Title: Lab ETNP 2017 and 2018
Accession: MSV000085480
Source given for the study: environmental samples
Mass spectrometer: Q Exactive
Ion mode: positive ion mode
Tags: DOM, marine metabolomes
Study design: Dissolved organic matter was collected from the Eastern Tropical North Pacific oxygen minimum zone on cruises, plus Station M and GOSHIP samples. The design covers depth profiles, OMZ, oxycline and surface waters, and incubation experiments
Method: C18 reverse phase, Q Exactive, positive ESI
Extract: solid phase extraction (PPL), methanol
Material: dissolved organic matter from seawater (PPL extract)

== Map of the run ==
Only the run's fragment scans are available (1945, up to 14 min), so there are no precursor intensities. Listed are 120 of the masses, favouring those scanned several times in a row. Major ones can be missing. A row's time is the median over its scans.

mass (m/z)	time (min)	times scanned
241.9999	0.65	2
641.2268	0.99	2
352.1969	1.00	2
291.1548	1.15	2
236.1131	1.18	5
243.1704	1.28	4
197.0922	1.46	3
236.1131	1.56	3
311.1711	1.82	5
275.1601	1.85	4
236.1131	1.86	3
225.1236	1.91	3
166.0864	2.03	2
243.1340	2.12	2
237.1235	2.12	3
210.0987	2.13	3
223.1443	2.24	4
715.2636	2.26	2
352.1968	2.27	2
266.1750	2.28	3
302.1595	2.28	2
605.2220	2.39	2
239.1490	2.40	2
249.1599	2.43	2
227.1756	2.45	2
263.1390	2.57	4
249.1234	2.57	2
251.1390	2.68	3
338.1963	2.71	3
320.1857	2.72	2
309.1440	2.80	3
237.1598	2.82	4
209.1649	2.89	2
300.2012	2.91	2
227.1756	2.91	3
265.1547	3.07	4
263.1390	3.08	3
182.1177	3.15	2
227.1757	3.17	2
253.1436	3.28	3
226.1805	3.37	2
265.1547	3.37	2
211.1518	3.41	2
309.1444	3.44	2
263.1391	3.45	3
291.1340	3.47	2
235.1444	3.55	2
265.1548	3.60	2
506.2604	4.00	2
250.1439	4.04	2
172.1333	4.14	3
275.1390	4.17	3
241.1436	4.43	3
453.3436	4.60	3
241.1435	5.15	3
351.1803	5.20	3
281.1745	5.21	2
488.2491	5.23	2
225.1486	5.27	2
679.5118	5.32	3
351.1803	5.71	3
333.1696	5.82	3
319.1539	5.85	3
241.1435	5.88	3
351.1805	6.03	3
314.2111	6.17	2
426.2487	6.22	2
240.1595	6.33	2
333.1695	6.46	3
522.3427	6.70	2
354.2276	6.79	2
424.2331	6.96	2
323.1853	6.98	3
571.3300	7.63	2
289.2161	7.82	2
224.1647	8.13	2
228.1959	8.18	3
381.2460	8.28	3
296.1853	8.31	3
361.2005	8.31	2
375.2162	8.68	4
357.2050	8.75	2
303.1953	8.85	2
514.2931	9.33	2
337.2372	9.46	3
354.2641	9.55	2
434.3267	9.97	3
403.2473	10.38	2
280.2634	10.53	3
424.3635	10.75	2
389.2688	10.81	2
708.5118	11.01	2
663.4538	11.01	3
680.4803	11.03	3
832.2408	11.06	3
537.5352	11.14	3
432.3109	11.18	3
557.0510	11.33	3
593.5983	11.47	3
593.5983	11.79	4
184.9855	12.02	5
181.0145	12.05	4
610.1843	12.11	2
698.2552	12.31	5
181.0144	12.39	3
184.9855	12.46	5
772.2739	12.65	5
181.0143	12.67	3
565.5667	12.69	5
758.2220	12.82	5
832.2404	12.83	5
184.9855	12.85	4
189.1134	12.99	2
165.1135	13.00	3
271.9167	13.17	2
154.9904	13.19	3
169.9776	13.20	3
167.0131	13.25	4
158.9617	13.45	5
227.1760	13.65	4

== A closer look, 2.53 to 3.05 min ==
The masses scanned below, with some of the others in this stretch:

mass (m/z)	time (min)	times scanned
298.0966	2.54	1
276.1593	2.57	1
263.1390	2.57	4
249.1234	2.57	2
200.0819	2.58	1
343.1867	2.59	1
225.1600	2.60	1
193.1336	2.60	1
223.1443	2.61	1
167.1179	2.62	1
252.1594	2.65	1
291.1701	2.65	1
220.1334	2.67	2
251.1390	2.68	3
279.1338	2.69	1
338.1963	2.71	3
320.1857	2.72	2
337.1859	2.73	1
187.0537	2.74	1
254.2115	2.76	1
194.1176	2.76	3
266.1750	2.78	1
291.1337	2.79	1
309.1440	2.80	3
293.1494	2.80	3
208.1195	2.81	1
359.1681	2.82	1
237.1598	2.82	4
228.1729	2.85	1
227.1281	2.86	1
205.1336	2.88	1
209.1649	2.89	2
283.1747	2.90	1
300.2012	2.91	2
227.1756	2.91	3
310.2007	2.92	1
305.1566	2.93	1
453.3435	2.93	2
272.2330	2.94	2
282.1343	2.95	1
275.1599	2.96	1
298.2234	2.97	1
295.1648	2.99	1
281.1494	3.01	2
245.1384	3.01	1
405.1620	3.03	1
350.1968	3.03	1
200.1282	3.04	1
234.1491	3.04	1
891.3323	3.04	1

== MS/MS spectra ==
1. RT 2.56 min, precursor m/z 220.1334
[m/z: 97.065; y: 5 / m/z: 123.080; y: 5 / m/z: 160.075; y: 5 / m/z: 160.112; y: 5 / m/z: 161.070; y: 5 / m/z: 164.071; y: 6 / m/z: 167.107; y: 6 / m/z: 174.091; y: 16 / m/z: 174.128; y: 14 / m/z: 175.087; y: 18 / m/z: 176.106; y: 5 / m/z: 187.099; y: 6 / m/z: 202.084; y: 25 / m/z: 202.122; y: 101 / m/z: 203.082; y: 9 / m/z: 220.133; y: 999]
C13H18NO2+; most likely C13H17NO2 as [M+H]+. No structure assigned. Estimated probability 0.74.
Annotated peaks:
  97.065: C6H9O+
  123.080: C8H11O+ (C5H7NO lost)
  160.075: C10H10NO+ (C3H8O lost)
  160.112: C11H14N+ (C2H4O2 lost)
  164.071: C9H10NO2+ (C4H8 lost)
  167.107: C10H15O2+ (C3H3N lost)
  174.091: C11H12NO+ (C2H6O lost)
  174.128: C12H16N+ (CH2O2 lost)
  202.122: C13H16NO+ (H2O lost)
  220.133: C13H18NO2+ precursor

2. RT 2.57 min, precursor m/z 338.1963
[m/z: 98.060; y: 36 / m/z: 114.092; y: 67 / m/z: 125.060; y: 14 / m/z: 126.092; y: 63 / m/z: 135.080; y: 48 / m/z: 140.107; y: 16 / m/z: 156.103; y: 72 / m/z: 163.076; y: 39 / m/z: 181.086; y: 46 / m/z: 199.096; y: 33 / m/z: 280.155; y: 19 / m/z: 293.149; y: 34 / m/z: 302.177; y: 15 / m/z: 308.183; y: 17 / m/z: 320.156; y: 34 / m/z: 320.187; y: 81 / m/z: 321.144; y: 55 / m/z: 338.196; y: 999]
Composition C18H28NO5+; not identified further. Estimated probability 0.97.
Annotated peaks:
  98.060: C5H8NO+
  114.092: C6H12NO+
  125.060: C7H9O2+
  126.092: C7H12NO+
  135.080: C9H11O+
  140.107: C8H14NO+
  156.103: C8H14NO2+
  163.076: C10H11O2+
  181.086: C10H13O3+
  199.096: C10H15O4+
  280.155: C15H22NO4+ (C3H6O lost)
  320.187: C18H26NO4+ (H2O lost)
  338.196: C18H28NO5+ precursor

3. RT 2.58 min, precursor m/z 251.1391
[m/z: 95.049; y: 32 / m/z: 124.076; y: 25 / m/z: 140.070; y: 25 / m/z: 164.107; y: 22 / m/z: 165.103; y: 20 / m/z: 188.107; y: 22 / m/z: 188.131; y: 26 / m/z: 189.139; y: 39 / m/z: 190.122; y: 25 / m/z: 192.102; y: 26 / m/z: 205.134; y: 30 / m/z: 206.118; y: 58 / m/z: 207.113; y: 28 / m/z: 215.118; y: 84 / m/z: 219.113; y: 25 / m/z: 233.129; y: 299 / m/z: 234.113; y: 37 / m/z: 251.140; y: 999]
C13H19N2O3+; most likely C13H18N2O3 as [M+H]+. No structure assigned. Estimated probability 0.83.
Annotated peaks:
  95.049: C6H7O+
  124.076: C7H10NO+
  140.070: C7H10NO2+
  164.107: C10H14NO+ (C3H5NO2 lost)
  165.103: C9H13N2O+ (C4H6O2 lost)
  188.107: C12H14NO+ (CH5NO2 lost)
  189.139: C12H17N2+ (CH2O3 lost)
  190.122: C12H16NO+ (CH3NO2 lost)
  192.102: C11H14NO2+ (C2H5NO lost)
  205.134: C12H17N2O+ (CH2O2 lost)
  206.118: C12H16NO2+ (CH3NO lost)
  207.113: C11H15N2O2+ (C2H4O lost)
  215.118: C13H15N2O+ (2 H2O lost)
  219.113: C12H15N2O2+ (CH4O lost)
  233.129: C13H17N2O2+ (H2O lost)
  234.113: C13H16NO3+ (NH3 lost)
  251.140: C13H19N2O3+ precursor
Structure candidates for C13H18N2O3 [M+H]+, most likely first:
  0.42 Cladosin C (major tautomer), CC(C)=C1NC(=O)C(C(=N)C=CCC(C)O)=C1O
  0.04 CC1=CC2(C)OC3C(C(=O)N(C)C3O)C2N=C1C
  0.03 Jenamidine A, CC(=CC(C)O)C1=CC(=O)N2CCC(=O)CC2N1
  0.51 something else

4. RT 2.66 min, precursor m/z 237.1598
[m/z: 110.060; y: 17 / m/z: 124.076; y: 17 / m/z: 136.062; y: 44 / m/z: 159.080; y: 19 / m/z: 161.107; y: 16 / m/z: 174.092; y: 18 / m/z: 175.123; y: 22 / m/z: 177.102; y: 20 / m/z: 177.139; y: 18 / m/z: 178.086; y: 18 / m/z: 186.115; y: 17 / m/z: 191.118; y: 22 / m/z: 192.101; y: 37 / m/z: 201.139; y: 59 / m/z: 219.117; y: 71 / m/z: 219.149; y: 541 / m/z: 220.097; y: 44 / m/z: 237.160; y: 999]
Composition C13H21N2O2+; not identified further. Estimated probability 0.99.
Annotated peaks:
  175.123: C11H15N2+ (C2H6O2 lost)
  191.118: C11H15N2O+ (C2H6O lost)
  192.101: C11H14NO2+ (C2H7N lost)
  201.139: C13H17N2+ (2 H2O lost)
  219.149: C13H19N2O+ (H2O lost)
  237.160: C13H21N2O2+ precursor

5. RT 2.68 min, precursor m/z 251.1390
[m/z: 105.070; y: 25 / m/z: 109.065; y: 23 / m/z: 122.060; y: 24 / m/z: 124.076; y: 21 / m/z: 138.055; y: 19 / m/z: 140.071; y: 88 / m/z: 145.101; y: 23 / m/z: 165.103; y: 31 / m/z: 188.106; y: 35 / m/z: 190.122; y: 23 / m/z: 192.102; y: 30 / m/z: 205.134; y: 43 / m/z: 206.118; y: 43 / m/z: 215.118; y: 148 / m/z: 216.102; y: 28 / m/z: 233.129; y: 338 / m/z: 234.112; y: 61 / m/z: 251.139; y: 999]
Composition C13H19N2O3+; not identified further. Estimated probability 1.00.
Annotated peaks:
  105.070: C8H9+
  109.065: C7H9O+
  122.060: C7H8NO+
  124.076: C7H10NO+
  138.055: C7H8NO2+
  140.071: C7H10NO2+
  165.103: C9H13N2O+ (C4H6O2 lost)
  188.106: C12H14NO+ (CH5NO2 lost)
  190.122: C12H16NO+ (CH3NO2 lost)
  192.102: C11H14NO2+ (C2H5NO lost)
  205.134: C12H17N2O+ (CH2O2 lost)
  206.118: C12H16NO2+ (CH3NO lost)
  215.118: C13H15N2O+ (2 H2O lost)
  216.102: C13H14NO2+ (H2O + NH3 lost)
  233.129: C13H17N2O2+ (H2O lost)
  234.112: C13H16NO3+ (NH3 lost)
  251.139: C13H19N2O3+ precursor

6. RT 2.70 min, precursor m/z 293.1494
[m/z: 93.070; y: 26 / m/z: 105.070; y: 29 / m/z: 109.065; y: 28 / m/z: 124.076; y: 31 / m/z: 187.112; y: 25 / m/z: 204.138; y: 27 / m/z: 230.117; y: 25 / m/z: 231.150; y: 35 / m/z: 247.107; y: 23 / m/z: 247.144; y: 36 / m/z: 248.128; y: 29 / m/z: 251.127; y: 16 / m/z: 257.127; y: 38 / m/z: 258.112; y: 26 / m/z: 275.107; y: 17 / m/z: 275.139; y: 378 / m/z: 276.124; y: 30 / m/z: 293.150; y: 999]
Composition C15H21N2O4+; not identified further. Estimated probability 1.00.
Annotated peaks:
  93.070: C7H9+
  105.070: C8H9+
  109.065: C7H9O+
  124.076: C7H10NO+
  187.112: C13H15O+
  204.138: C13H18NO+ (C2H3NO3 lost)
  230.117: C14H16NO2+ (CH5NO2 lost)
  231.150: C14H19N2O+ (CH2O3 lost)
  247.107: C13H15N2O3+ (C2H6O lost)
  247.144: C14H19N2O2+ (CH2O2 lost)
  248.128: C14H18NO3+ (CH3NO lost)
  251.127: C14H19O4+ (CH2N2 lost)
  258.112: C15H16NO3+ (H2O + NH3 lost)
  275.139: C15H19N2O3+ (H2O lost)
  293.150: C15H21N2O4+ precursor

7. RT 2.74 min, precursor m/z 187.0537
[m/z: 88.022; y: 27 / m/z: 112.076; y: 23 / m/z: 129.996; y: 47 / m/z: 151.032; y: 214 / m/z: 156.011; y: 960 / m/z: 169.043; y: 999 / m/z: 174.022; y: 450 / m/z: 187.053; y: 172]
C7H11N2O2S+; most likely C7H10N2O2S as [M+H]+. No structure assigned. Estimated probability 0.99. Likely class: Azoles.
Annotated peaks:
  129.996: C4H4NO2S+ (C3H7N lost)
  151.032: C7H7N2S+ (2 H2O lost)
  156.011: C6H6NO2S+ (CH5N lost)
  169.043: C7H9N2OS+ (H2O lost)
  187.053: C7H11N2O2S+ precursor
Structure candidates for C7H10N2O2S [M+H]+, most likely first:
  0.47 2-(1-hydroxyethyl)-N-methyl-1,3-thiazole-4-carboxamide, CNC(=O)c1csc(C(C)O)n1
  0.53 something else

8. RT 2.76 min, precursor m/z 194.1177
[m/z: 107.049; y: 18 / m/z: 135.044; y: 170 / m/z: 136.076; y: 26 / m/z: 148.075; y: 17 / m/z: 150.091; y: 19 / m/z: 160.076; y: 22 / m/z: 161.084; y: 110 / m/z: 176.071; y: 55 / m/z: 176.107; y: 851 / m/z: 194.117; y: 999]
C11H16NO2+; most likely C11H15NO2 as [M+H]+. No structure assigned. Estimated probability 0.94.
Annotated peaks:
  135.044: C8H7O2+ (C3H9N lost)
  161.084: C10H11NO+•
  176.107: C11H14NO+ (H2O lost)
  194.117: C11H16NO2+ precursor

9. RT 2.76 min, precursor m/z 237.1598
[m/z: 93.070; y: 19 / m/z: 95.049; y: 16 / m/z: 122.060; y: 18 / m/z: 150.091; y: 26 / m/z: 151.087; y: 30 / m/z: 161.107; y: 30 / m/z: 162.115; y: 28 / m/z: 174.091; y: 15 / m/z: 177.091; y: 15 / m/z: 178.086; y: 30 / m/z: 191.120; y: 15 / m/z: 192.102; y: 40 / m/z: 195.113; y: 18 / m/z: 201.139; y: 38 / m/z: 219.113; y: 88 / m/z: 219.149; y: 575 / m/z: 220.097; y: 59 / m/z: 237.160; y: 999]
Composition C13H21N2O2+; not identified further. Estimated probability 0.99.
Annotated peaks:
  150.091: C9H12NO+ (C4H9NO lost)
  151.087: C8H11N2O+ (C5H10O lost)
  161.107: C10H13N2+ (C3H8O2 lost)
  178.086: C10H12NO2+ (C3H9N lost)
  192.102: C11H14NO2+ (C2H7N lost)
  201.139: C13H17N2+ (2 H2O lost)
  219.149: C13H19N2O+ (H2O lost)
  237.160: C13H21N2O2+ precursor

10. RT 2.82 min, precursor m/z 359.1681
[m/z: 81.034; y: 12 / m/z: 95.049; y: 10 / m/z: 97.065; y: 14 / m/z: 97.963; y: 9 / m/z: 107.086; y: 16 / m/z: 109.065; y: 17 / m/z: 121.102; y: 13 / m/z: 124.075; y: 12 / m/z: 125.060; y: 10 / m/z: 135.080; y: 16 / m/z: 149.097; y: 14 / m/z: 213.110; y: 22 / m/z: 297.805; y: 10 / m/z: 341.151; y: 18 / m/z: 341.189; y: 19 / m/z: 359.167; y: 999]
Tentative composition C15H28NaO8+. This ion alone may not settle the call. Estimated probability 0.50.
Annotated peaks:
  81.034: C5H5O+
  95.049: C6H7O+
  97.065: C6H9O+
  107.086: C8H11+
  109.065: C7H9O+
  125.060: C7H9O2+
  135.080: C9H11O+
  149.097: C10H13O+
  213.110: C9H18NaO4+
  359.167: C15H28NaO8+ precursor

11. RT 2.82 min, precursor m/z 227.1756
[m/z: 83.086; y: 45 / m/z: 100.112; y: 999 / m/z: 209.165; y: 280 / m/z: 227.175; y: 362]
Composition C12H23N2O2+; not identified further. Estimated probability 1.00.
Annotated peaks:
  83.086: C6H11+
  100.112: C6H14N+
  209.165: C12H21N2O+ (H2O lost)
  227.175: C12H23N2O2+ precursor

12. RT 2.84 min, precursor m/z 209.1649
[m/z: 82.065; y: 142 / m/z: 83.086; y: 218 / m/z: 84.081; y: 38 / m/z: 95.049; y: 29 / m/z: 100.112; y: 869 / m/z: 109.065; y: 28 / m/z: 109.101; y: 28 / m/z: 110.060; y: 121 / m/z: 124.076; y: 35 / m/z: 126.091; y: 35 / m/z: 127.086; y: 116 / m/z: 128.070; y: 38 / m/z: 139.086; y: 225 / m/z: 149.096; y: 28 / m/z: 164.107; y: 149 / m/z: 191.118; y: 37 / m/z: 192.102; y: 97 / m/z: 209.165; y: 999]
Composition C12H21N2O+; not identified further. Estimated probability 0.96.
Annotated peaks:
  82.065: C5H8N+
  83.086: C6H11+
  84.081: C5H10N+
  100.112: C6H14N+
  110.060: C6H8NO+ (C6H13N lost)
  124.076: C7H10NO+ (C5H11N lost)
  126.091: C7H12NO+ (C5H9N lost)
  127.086: C6H11N2O+ (C6H10 lost)
  139.086: C7H11N2O+ (C5H10 lost)
  164.107: C10H14NO+ (C2H7N lost)
  209.165: C12H21N2O+ precursor

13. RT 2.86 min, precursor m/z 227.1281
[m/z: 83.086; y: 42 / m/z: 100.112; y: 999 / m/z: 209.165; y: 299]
Tentative composition C12H19O4+. The call may need more than this one scan. Much of the strong signal is not assigned to this ion.

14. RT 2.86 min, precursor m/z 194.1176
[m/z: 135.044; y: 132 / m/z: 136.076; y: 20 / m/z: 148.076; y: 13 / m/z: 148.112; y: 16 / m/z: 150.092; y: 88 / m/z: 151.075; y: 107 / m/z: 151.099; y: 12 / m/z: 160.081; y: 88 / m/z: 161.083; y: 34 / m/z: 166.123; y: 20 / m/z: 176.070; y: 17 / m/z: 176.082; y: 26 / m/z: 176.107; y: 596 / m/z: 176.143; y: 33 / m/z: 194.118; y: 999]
C11H16NO2+; most likely C11H15NO2 as [M+H]+. No structure assigned. Estimated probability 0.83.
Annotated peaks:
  135.044: C8H7O2+ (C3H9N lost)
  150.092: C9H12NO+ (C2H4O lost)
  151.075: C9H11O2+ (C2H5N lost)
  176.107: C11H14NO+ (H2O lost)
  194.118: C11H16NO2+ precursor

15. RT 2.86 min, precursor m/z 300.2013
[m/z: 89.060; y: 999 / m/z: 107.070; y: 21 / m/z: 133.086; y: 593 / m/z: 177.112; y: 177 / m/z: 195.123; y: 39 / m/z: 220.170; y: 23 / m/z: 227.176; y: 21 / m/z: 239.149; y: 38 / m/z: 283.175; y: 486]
[M+NH4]+ of C12H26O7: Hexaethylene glycol, OCCOCCOCCOCCOCCOCCO. Estimated probability 0.95. Likely class: Organooxygen compounds.
Annotated peaks:
  89.060: C4H9O2+
  283.175: C12H27O7+ (NH3 lost)
Structure candidates for C12H26O7 [M+NH4]+, most likely first:
  0.95 Hexaethylene glycol, OCCOCCOCCOCCOCCOCCO
  0.05 something else

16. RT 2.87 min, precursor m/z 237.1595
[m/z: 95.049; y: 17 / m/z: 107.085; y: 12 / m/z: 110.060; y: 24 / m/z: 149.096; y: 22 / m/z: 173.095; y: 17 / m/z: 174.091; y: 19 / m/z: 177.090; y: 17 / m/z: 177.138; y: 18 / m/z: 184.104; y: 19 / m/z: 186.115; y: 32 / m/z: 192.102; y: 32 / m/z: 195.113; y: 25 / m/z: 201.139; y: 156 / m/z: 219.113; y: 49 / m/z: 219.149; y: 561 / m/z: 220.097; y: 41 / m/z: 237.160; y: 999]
Composition C13H21N2O2+; not identified further. Estimated probability 0.99.
Annotated peaks:
  110.060: C6H8NO+
  192.102: C11H14NO2+ (C2H7N lost)
  195.113: C10H15N2O2+ (C3H6 lost)
  201.139: C13H17N2+ (2 H2O lost)
  219.149: C13H19N2O+ (H2O lost)
  237.160: C13H21N2O2+ precursor

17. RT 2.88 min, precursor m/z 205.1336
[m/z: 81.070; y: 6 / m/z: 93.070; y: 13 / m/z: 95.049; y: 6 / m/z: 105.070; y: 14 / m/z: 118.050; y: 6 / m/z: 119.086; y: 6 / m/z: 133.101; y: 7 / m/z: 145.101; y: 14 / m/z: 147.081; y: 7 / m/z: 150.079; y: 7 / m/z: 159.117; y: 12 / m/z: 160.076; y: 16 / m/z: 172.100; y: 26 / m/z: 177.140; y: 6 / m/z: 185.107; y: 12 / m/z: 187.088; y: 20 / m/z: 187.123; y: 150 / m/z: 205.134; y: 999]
Composition C12H17N2O+; not identified further. Estimated probability 0.99.
Annotated peaks:
  81.070: C6H9+
  93.070: C7H9+
  105.070: C8H9+
  119.086: C9H11+ (C3H6N2O lost)
  147.081: C10H11O+ (C2H6N2 lost)
  160.076: C10H10NO+ (C2H7N lost)
  172.100: C11H12N2+•
  187.123: C12H15N2+ (H2O lost)
  205.134: C12H17N2O+ precursor

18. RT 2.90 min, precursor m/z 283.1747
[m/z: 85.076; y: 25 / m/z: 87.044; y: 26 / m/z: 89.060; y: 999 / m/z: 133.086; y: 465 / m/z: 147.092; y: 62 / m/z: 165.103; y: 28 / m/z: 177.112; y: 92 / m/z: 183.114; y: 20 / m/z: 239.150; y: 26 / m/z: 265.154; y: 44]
Appears at about the same time as scan 15, and together they fit one molecule, C12H26O7, as [M+NH4]+ there and [M+H]+ here. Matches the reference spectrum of Hexaethylene glycol. Formula C12H26O7, ion [M+H]+, structure OCCOCCOCCOCCOCCOCCO. Isomers are not excluded.
Annotated peaks:
  87.044: C4H7O2+
  89.060: C4H9O2+
  177.112: C8H17O4+

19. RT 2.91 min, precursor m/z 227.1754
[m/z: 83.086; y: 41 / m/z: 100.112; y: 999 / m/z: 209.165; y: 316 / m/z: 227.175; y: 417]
Composition C12H23N2O2+; not identified further. Estimated probability 1.00.
Annotated peaks:
  83.086: C6H11+
  100.112: C6H14N+
  209.165: C12H21N2O+ (H2O lost)
  227.175: C12H23N2O2+ precursor

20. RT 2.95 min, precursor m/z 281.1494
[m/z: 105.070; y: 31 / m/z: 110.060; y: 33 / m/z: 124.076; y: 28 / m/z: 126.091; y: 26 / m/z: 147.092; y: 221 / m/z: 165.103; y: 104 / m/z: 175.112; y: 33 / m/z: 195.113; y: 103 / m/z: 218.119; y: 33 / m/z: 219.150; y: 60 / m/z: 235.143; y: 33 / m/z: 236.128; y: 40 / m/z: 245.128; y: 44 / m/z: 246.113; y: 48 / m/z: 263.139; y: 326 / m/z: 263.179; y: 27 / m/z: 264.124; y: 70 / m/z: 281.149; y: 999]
Tentative composition C14H21N2O4+. Estimated probability 0.88.
Annotated peaks:
  105.070: C8H9+
  110.060: C6H8NO+
  124.076: C7H10NO+
  126.091: C7H12NO+
  147.092: C9H11N2+
  165.103: C9H13N2O+
  175.112: C12H15O+
  195.113: C10H15N2O2+ (C4H6O2 lost)
  235.143: C13H19N2O2+ (CH2O2 lost)
  236.128: C13H18NO3+ (CH3NO lost)
  245.128: C14H17N2O2+ (2 H2O lost)
  246.113: C14H16NO3+ (H2O + NH3 lost)
  263.139: C14H19N2O3+ (H2O lost)
  264.124: C14H18NO4+ (NH3 lost)
  281.149: C14H21N2O4+ precursor

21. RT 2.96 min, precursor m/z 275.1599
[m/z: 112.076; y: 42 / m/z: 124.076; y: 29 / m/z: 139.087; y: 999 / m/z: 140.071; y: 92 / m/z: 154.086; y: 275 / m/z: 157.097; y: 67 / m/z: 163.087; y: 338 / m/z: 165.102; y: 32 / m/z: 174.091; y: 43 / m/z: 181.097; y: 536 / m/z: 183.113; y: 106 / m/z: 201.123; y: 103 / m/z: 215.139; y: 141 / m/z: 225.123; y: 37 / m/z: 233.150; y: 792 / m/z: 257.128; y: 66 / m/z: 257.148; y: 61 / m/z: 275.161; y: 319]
Composition C12H23N2O5+; not identified further. Estimated probability 0.95.
Annotated peaks:
  112.076: C6H10NO+
  139.087: C7H11N2O+
  140.071: C7H10NO2+
  154.086: C8H12NO2+
  157.097: C7H13N2O2+
  163.087: C9H11N2O+
  174.091: C11H12NO+
  181.097: C9H13N2O2+
  183.113: C9H15N2O2+ (C3H8O3 lost)
  201.123: C9H17N2O3+ (C3H6O2 lost)
  215.139: C10H19N2O3+ (C2H4O2 lost)
  233.150: C10H21N2O4+ (C2H2O lost)
  275.161: C12H23N2O5+ precursor

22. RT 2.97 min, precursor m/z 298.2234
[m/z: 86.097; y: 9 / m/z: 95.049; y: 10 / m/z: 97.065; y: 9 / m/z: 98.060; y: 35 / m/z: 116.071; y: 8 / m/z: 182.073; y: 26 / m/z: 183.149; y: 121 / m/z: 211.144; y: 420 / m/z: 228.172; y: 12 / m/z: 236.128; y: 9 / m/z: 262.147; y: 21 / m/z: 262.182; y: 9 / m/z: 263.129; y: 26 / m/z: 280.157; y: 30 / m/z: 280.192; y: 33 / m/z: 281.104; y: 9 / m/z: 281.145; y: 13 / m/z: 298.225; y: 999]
Small ions: 98.060 C5H8NO+.

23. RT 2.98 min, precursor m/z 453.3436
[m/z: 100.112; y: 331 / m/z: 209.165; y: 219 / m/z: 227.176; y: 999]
Composition C24H45N4O4+; not identified further. Estimated probability 0.91.
Annotated peaks:
  100.112: C6H14N+
  209.165: C12H21N2O+
  227.176: C12H23N2O2+

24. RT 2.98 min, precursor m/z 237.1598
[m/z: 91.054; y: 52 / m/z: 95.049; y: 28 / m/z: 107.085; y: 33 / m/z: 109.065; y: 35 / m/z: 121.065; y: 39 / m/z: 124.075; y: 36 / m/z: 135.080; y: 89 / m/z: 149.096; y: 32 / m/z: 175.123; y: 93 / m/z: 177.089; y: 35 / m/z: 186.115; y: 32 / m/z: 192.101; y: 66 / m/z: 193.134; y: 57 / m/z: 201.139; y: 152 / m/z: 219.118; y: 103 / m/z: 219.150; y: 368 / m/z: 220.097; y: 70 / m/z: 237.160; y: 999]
Composition C13H21N2O2+; not identified further. Estimated probability 0.99.
Annotated peaks:
  91.054: C7H7+
  95.049: C6H7O+
  107.085: C8H11+
  109.065: C7H9O+
  121.065: C8H9O+
  124.075: C7H10NO+
  135.080: C9H11O+
  149.096: C10H13O+ (C3H8N2O lost)
  175.123: C11H15N2+ (C2H6O2 lost)
  192.101: C11H14NO2+ (C2H7N lost)
  193.134: C11H17N2O+ (C2H4O lost)
  201.139: C13H17N2+ (2 H2O lost)
  219.150: C13H19N2O+ (H2O lost)
  237.160: C13H21N2O2+ precursor

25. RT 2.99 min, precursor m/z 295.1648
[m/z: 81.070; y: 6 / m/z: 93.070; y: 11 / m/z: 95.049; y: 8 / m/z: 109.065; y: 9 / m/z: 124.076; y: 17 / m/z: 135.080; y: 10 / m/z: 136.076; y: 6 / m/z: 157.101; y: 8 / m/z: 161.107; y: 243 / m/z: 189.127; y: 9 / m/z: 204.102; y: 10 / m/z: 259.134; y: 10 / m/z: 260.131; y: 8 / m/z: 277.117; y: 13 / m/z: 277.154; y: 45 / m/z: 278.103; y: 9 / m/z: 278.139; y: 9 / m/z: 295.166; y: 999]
Composition C15H23N2O4+; not identified further. Estimated probability 0.96.
Annotated peaks:
  93.070: C7H9+
  124.076: C7H10NO+
  135.080: C9H11O+
  161.107: C10H13N2+
  204.102: C12H14NO2+ (C3H9NO2 lost)
  277.154: C15H21N2O3+ (H2O lost)
  295.166: C15H23N2O4+ precursor

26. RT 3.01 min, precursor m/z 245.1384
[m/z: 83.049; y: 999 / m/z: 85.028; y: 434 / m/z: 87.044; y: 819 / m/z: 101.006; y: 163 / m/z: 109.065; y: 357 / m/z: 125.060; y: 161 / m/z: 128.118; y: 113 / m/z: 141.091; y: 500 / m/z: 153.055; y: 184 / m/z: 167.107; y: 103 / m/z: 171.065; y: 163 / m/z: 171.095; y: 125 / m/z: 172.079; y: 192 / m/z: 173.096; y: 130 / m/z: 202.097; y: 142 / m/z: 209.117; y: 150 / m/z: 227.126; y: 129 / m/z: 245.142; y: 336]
Tentative composition C12H21O5+. Estimated probability 0.84.
Annotated peaks:
  83.049: C5H7O+
  85.028: C4H5O2+
  87.044: C4H7O2+
  109.065: C7H9O+
  125.060: C7H9O2+
  141.091: C8H13O2+
  167.107: C10H15O2+ (C2H6O3 lost)
  171.065: C8H11O4+ (C4H10O lost)
  173.096: C12H13O+
  209.117: C12H17O3+ (2 H2O lost)

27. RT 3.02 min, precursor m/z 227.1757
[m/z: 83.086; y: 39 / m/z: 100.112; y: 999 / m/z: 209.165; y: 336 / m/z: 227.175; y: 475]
Composition C12H23N2O2+; not identified further. Estimated probability 1.00.
Annotated peaks:
  100.112: C6H14N+
  209.165: C12H21N2O+ (H2O lost)
  227.175: C12H23N2O2+ precursor

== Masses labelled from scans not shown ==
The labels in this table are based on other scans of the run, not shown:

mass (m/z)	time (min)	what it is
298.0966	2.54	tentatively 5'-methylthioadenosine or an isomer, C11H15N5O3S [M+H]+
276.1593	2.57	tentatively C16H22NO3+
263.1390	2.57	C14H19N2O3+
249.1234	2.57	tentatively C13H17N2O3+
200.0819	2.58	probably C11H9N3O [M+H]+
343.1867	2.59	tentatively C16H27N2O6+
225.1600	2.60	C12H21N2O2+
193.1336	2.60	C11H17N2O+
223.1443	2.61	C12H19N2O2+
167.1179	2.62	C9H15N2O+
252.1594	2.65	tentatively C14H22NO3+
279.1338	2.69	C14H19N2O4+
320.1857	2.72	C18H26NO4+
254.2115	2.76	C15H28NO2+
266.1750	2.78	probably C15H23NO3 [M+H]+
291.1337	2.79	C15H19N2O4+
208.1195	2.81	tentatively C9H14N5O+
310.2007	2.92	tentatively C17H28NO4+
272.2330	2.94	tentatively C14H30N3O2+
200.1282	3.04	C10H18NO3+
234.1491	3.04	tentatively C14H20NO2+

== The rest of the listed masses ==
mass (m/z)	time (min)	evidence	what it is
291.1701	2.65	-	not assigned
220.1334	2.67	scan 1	probably C13H17NO2 [M+H]+
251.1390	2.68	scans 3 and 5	probably C13H18N2O3 [M+H]+
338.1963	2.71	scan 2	C18H28NO5+
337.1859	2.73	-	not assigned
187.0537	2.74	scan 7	probably C7H10N2O2S [M+H]+
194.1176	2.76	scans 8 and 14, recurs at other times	probably C11H15NO2 [M+H]+ (perhaps background, or a peak's tail)
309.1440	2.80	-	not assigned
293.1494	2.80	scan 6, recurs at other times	C15H21N2O4+ (perhaps background, or a peak's tail)
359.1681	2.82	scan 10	tentatively C15H28NaO8+
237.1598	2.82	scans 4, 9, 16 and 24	C13H21N2O2+
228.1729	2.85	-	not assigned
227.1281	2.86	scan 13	tentatively C12H19O4+ (the spectrum may be mixed)
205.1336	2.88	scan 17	C12H17N2O+
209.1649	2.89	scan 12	C12H21N2O+
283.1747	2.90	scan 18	putatively Hexaethylene glycol, C12H26O7 [M+H]+, usually a lab contaminant
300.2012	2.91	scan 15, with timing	probably [M+NH4]+ of the molecule that gives 283.1747 (putatively Hexaethylene glycol), usually a lab contaminant
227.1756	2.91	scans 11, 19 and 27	C12H23N2O2+
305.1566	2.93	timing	probably [M+Na]+ of the molecule that gives 283.1747 (putatively Hexaethylene glycol), usually a lab contaminant
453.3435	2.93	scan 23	C24H45N4O4+
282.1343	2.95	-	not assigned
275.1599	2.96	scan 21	C12H23N2O5+
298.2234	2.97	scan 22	not assigned
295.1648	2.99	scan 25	C15H23N2O4+
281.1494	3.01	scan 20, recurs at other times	tentatively C14H21N2O4+ (perhaps background, or a peak's tail)
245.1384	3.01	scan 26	tentatively C12H21O5+
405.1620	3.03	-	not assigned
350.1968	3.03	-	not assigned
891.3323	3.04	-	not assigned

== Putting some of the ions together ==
- At 2.90 min, 3 masses probably come from one molecule, putatively Hexaethylene glycol (C12H26O7), usually a lab contaminant: 283.1747 [M+H]+, 305.1566 [M+Na]+ and 300.2012 [M+NH4]+.